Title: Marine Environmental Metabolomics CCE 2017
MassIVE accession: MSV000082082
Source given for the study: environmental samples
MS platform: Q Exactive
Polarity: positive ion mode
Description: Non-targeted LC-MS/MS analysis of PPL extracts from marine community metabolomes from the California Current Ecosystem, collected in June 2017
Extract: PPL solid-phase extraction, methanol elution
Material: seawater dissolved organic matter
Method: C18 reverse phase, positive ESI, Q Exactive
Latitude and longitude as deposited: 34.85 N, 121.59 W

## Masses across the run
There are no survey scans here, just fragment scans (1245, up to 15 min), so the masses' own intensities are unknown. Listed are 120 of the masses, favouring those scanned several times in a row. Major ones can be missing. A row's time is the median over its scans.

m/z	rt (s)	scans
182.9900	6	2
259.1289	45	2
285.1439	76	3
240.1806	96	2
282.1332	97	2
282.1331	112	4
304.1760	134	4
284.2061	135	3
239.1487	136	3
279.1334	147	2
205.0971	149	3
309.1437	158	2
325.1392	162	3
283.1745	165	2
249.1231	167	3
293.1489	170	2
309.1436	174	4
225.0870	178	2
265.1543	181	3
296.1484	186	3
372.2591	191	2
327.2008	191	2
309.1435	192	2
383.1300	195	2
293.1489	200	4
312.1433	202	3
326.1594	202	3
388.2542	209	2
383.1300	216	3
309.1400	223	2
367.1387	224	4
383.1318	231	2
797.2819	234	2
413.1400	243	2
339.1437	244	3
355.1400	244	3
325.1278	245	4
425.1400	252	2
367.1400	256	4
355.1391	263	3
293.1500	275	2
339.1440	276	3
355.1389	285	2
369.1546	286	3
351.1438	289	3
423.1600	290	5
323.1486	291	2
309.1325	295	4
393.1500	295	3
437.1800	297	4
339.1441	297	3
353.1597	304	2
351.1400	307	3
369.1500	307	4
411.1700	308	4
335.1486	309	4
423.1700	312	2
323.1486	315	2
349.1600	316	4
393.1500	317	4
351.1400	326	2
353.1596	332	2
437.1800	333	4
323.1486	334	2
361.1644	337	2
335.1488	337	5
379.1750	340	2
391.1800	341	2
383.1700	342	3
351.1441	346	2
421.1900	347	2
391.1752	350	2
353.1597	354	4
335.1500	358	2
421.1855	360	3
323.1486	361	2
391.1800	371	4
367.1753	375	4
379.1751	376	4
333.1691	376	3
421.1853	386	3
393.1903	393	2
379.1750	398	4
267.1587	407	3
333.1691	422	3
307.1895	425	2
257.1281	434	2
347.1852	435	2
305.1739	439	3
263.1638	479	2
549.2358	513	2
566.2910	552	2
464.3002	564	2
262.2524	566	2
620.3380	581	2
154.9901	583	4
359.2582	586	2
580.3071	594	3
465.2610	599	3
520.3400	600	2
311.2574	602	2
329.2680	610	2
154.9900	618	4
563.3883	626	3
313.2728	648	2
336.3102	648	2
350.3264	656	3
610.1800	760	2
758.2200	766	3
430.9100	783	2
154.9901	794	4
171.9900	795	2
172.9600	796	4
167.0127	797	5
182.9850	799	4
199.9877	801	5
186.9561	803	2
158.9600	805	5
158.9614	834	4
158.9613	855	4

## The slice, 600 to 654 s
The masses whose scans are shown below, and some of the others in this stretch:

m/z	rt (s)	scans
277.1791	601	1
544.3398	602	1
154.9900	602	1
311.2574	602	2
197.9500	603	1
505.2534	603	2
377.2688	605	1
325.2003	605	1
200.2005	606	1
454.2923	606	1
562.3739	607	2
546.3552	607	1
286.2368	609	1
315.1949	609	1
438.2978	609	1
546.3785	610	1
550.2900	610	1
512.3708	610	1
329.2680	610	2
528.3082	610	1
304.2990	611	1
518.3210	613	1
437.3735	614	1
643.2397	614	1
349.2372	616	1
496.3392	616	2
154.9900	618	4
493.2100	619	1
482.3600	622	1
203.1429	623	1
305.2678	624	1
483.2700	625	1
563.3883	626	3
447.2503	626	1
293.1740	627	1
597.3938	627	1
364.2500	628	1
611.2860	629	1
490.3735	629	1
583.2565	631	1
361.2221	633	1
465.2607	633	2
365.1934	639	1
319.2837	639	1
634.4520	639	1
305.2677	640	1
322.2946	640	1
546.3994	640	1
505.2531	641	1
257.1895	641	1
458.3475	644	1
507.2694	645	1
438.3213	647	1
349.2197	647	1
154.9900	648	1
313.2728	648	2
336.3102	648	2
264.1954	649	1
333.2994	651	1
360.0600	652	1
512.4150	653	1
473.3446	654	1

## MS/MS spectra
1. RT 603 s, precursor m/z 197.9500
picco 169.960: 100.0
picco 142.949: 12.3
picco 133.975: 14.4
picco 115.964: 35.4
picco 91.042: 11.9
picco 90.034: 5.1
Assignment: Reads as inorganic or metal-containing ion. Estimated probability 0.65.

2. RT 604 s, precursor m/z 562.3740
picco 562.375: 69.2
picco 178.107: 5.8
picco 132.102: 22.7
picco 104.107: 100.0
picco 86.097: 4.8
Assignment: Tentatively LDGCC 22:6, CCC=CCC=CCC=CCC=CCC=CCC=CCCC(=O)OCC(O)COC(OCC[N+](C)(C)C)C(=O)[O-] or a related isomer (C32H51NO7, [M+H]+). Estimated probability 0.66.

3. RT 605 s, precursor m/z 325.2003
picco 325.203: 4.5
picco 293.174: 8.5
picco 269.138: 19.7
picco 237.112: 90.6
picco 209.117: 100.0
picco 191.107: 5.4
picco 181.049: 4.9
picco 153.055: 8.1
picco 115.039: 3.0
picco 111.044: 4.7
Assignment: Losses from the precursor: C4H8 to 269.138. C18H29O5+; most likely C18H28O5 as [M+H]+. No structure assigned. Estimated probability 0.84.

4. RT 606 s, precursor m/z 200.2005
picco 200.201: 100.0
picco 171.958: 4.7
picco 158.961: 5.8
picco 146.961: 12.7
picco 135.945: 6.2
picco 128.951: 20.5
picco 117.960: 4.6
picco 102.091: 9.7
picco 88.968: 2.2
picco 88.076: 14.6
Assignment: Peaks explained: 102.091 C5H12NO+, 88.076 C4H10NO+. Ion formula probably C12H26NO+.

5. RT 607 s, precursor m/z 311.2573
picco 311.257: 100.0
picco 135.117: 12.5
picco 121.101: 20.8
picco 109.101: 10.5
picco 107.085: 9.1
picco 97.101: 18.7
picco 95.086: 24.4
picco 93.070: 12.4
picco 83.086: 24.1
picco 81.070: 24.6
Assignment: Fragment formulas: 95.086 C7H11+, 81.070 C6H9+. Ion formula C19H35O3+; adduct and structure open. Estimated probability 1.00. Class: Glycerolipids.

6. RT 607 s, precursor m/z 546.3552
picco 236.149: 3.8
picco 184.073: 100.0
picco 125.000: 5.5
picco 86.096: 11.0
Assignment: C28H53NO7P+; most likely C28H52NO7P as [M+H]+. No structure assigned. Estimated probability 0.88. Class: Glycerophospholipids.

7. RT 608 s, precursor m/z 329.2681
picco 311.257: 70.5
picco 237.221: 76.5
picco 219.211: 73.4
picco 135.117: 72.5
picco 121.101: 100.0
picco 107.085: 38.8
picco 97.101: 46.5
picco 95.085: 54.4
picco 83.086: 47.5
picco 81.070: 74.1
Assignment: C19H37O4+; most likely C19H36O4 as [M+H]+. No structure assigned. Estimated probability 0.98.

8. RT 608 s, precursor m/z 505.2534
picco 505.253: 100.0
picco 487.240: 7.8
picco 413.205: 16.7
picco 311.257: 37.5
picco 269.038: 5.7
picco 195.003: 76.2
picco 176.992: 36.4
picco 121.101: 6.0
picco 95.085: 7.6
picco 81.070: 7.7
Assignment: Lipid LPG 16:1 (C22H43O9P, [M+Na]+); chains and positions are not fixed. Estimated probability 0.98.

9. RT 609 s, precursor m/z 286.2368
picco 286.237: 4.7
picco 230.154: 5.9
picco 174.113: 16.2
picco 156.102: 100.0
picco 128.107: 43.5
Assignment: C16H32NO3+; most likely C16H31NO3 as [M+H]+. No structure assigned. Estimated probability 0.71.

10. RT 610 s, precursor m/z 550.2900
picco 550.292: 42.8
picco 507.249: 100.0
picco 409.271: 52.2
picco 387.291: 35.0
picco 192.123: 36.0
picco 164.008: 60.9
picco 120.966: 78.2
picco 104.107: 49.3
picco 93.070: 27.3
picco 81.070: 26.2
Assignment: Losses from the precursor: C2H8NO4P to 409.271. Tentatively the lipid LPE 22:5 (C27H46NO7P, [M+Na]+). Another ion of the same compound would help confirm this. Estimated probability 0.65.

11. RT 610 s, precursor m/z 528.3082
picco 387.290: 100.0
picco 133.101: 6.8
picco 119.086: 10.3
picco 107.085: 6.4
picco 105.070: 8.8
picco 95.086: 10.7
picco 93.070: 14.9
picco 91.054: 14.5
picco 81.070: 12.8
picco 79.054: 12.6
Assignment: Appears at about the same time as scan 10, and the two masses fit one molecule, C27H46NO7P, as [M+Na]+ there and [M+H]+ here. Fragment formulas: 387.290 C25H39O3+, 93.070 C7H9+. lysophosphatidylethanolamine; LPE 22:5; C27H46NO7P; [M+H]+.

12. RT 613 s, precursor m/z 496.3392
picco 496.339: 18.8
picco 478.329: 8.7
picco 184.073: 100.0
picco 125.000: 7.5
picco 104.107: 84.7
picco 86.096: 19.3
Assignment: Fragment formulas: 184.073 C5H15NO4P+, 104.107 C5H14NO+. Lipid: LPC 16:0 (C24H50NO7P, [M+H]+).

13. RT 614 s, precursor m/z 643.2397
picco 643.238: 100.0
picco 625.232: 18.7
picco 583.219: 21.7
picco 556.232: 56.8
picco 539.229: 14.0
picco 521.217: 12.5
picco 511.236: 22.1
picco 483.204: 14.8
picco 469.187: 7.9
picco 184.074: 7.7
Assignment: Losses from the precursor: H2O to 625.232, C2H4O2 to 583.219. Peaks explained: 583.219 C32H31N4O7+, 556.232 C33H34NO7+. Ion formula probably C34H35N4O9+. Estimated probability 0.71.

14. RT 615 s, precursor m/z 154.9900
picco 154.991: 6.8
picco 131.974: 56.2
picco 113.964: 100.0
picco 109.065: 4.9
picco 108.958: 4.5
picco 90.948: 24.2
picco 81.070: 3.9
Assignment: Likely iron adduct ion: FeC4H7N2O+. Estimated probability 0.92.

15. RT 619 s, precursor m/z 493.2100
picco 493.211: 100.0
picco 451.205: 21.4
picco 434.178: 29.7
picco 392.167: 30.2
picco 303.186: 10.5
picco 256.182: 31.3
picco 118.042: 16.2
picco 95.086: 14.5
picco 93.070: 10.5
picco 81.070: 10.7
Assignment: Fragments with one fitting formula: 95.086 C7H11+, 93.070 C7H9+, 81.070 C6H9+. No confident formula. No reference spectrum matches.

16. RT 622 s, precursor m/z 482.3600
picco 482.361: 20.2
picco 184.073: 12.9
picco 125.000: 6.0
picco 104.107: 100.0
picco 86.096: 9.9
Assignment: Likely the lipid LPC O-16:0 (C24H52NO6P, [M+H]+). Estimated probability 0.84.

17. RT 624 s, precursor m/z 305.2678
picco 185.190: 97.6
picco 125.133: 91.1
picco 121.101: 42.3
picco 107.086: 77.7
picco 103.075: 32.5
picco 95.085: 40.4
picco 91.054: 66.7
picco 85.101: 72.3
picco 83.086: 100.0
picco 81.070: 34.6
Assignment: Fragments with one fitting formula: 95.085 C7H11+, 91.054 C7H7+, 85.101 C6H13+, 83.086 C6H11+, 81.070 C6H9+. Possible markers: 91.054 (benzyl or tropylium). Candidate ion formulas, none certain: C17H37O4+ 0.28. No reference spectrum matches.

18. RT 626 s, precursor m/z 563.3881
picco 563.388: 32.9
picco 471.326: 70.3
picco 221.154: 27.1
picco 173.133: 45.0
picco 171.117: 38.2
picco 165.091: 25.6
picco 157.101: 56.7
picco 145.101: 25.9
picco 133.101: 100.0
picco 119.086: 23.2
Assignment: C40H51O2+; most likely C40H50O2 as [M+H]+. No structure assigned. Estimated probability 0.80.

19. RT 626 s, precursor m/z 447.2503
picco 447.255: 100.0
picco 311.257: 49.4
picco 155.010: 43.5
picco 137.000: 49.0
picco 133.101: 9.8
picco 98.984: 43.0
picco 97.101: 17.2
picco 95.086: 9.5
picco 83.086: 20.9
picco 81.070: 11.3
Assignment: Fragments with one fitting formula: 133.101 C10H13+, 97.101 C7H13+, 95.086 C7H11+, 83.086 C6H11+, 81.070 C6H9+. Candidate ion formulas, none certain: C22H40O7P+ 0.34. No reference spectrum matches.

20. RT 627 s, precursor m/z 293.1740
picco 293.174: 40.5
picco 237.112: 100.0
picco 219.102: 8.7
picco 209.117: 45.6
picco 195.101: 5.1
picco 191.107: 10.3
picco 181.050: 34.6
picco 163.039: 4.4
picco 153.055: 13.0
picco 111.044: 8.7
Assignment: Losses from the precursor: C4H8 to 237.112. C17H25O4+; most likely C17H24O4 as [M+H]+. No structure assigned. Estimated probability 0.84.

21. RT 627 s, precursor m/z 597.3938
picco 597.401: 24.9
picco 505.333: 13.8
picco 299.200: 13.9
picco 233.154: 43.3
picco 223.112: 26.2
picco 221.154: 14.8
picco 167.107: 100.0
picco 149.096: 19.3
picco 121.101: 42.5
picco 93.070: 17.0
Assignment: Ion formula probably C40H53O4+. Estimated probability 0.77.

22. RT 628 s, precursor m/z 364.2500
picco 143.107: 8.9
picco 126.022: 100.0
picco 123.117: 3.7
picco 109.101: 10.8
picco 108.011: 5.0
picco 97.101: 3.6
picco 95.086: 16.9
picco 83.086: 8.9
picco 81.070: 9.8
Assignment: Putatively Tau-C16:0 (C18H37NO4S, [M+H]+): CCCCCCCCCCCCCCCC(=O)NCCS(=O)(=O)O Branching and double-bond position are not determined by this spectrum.

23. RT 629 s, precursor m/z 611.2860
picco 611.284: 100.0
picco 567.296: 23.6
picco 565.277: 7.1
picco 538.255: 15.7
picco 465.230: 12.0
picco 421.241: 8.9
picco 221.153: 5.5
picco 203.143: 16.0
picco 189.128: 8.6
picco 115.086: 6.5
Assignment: Losses from the precursor: CO2 to 567.296, C6H10O4 to 465.230. Assigned ions: 567.296 C34H39N4O4+, 203.143 C14H19O+, 189.128 C13H17O+, 115.086 C5H11N2O+. C35H39N4O6+; most likely C35H38N4O6 as [M+H]+. No structure assigned. Estimated probability 0.82. Class: Tetrapyrroles and derivatives.

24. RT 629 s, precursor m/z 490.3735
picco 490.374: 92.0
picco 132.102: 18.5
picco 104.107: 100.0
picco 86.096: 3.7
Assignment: Likely LDGCC 16:0, CCCCCCCCCCCCCCCC(=O)OCC(O)COC(OCC[N+](C)(C)C)C(=O)[O-] or a close isomer (C26H51NO7, [M+H]+). Estimated probability 0.84.

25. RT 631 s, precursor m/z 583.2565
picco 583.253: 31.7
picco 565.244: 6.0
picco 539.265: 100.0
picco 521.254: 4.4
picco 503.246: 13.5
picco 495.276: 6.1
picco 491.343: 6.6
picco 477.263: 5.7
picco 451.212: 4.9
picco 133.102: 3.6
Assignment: Ion formula probably C33H35N4O6+. Estimated probability 0.65.

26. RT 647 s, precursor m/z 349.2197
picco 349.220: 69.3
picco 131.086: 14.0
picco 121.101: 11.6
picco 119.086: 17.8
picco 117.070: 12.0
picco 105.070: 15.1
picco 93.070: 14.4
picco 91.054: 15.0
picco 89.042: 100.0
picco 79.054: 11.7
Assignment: Fragments with one fitting formula: 131.086 C10H11+, 119.086 C9H11+, 105.070 C8H9+, 93.070 C7H9+, 91.054 C7H7+. Candidate ion formulas, none certain: C21H33O2S+ 0.81. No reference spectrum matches.

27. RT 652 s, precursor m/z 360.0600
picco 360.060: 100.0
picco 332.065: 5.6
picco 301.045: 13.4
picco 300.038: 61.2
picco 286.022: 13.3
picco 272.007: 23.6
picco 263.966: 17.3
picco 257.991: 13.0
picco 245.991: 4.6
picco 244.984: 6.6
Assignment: Candidate ion formulas, none certain: C18H19BrNO2+ 0.09. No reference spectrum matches.

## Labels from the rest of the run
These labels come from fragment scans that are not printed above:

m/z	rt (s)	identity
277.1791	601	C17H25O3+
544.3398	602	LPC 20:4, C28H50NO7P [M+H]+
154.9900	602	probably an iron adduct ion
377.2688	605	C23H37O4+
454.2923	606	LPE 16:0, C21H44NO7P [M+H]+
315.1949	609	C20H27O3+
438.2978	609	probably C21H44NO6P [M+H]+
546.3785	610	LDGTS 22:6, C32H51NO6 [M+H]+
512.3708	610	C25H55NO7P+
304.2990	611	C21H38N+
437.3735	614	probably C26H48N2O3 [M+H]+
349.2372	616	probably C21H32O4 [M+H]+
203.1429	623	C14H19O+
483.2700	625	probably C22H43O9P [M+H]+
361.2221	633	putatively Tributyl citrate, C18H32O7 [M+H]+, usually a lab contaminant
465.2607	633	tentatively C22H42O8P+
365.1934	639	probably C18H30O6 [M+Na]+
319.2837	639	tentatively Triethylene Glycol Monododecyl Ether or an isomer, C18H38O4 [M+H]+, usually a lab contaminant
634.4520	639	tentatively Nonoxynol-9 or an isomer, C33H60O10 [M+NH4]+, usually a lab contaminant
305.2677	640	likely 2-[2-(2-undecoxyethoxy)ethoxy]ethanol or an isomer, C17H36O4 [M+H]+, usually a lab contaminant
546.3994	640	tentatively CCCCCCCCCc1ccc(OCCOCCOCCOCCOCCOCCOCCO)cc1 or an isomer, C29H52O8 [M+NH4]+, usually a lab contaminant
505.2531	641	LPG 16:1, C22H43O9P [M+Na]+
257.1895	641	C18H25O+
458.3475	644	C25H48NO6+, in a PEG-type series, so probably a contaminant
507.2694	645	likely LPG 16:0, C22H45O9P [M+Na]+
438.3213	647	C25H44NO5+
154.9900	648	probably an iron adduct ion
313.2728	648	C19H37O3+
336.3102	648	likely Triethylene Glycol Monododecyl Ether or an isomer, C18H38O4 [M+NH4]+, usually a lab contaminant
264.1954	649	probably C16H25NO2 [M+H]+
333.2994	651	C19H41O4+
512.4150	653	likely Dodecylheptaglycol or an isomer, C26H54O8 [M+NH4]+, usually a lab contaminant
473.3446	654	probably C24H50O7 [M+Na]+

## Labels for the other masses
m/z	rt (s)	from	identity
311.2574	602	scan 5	C19H35O3+
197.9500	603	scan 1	probably an inorganic or metal-containing ion
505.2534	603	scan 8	LPG 16:1, C22H43O9P [M+Na]+
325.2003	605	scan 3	probably C18H28O5 [M+H]+
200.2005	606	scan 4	tentatively C12H26NO+
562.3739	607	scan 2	tentatively LDGCC 22:6 or an isomer, C32H51NO7 [M+H]+
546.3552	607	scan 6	probably C28H52NO7P [M+H]+
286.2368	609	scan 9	probably C16H31NO3 [M+H]+
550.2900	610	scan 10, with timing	probably [M+Na]+ of the molecule that gives 528.3082 (LPE 22:5)
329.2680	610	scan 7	probably C19H36O4 [M+H]+
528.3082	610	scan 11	LPE 22:5, C27H46NO7P [M+H]+
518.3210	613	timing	probably [M+Na]+ of the molecule that gives 496.3392 (LPC 16:0)
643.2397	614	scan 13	tentatively C34H35N4O9+
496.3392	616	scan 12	LPC 16:0, C24H50NO7P [M+H]+
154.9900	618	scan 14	probably an iron adduct ion
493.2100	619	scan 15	unassigned
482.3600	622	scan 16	likely LPC O-16:0, C24H52NO6P [M+H]+
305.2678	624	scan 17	unassigned
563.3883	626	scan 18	probably C40H50O2 [M+H]+
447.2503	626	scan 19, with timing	probably [M+H-2H2O]+ of the molecule that gives 483.2700 (C22H43O9P)
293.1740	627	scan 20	probably C17H24O4 [M+H]+
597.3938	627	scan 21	tentatively C40H53O4+
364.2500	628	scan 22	putatively Tau-C16:0 or an isomer, C18H37NO4S [M+H]+
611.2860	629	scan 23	probably C35H38N4O6 [M+H]+
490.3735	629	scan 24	likely LDGCC 16:0 or an isomer, C26H51NO7 [M+H]+
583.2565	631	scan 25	tentatively C33H35N4O6+
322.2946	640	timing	probably [M+NH4]+ of the molecule that gives 305.2677 (likely 2-[2-(2-undecoxyethoxy)ethoxy]ethanol or an isomer), usually a lab contaminant
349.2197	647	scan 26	unassigned
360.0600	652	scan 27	unassigned

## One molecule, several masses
- At 610 s, 2 masses probably come from one molecule, LPE 22:5 (C27H46NO7P): 528.3082 [M+H]+ and 550.2900 [M+Na]+.
- At 616 s, 2 masses probably come from one molecule, LPC 16:0 (C24H50NO7P): 496.3392 [M+H]+ and 518.3210 [M+Na]+.
- At 625 s, 2 masses probably come from one molecule, C22H43O9P: 483.2700 [M+H]+ and 447.2503 [M+H-2H2O]+.
- At 640 s, 2 masses probably come from one molecule, likely 2-[2-(2-undecoxyethoxy)ethoxy]ethanol or an isomer (C17H36O4), usually a lab contaminant: 305.2677 [M+H]+ and 322.2946 [M+NH4]+.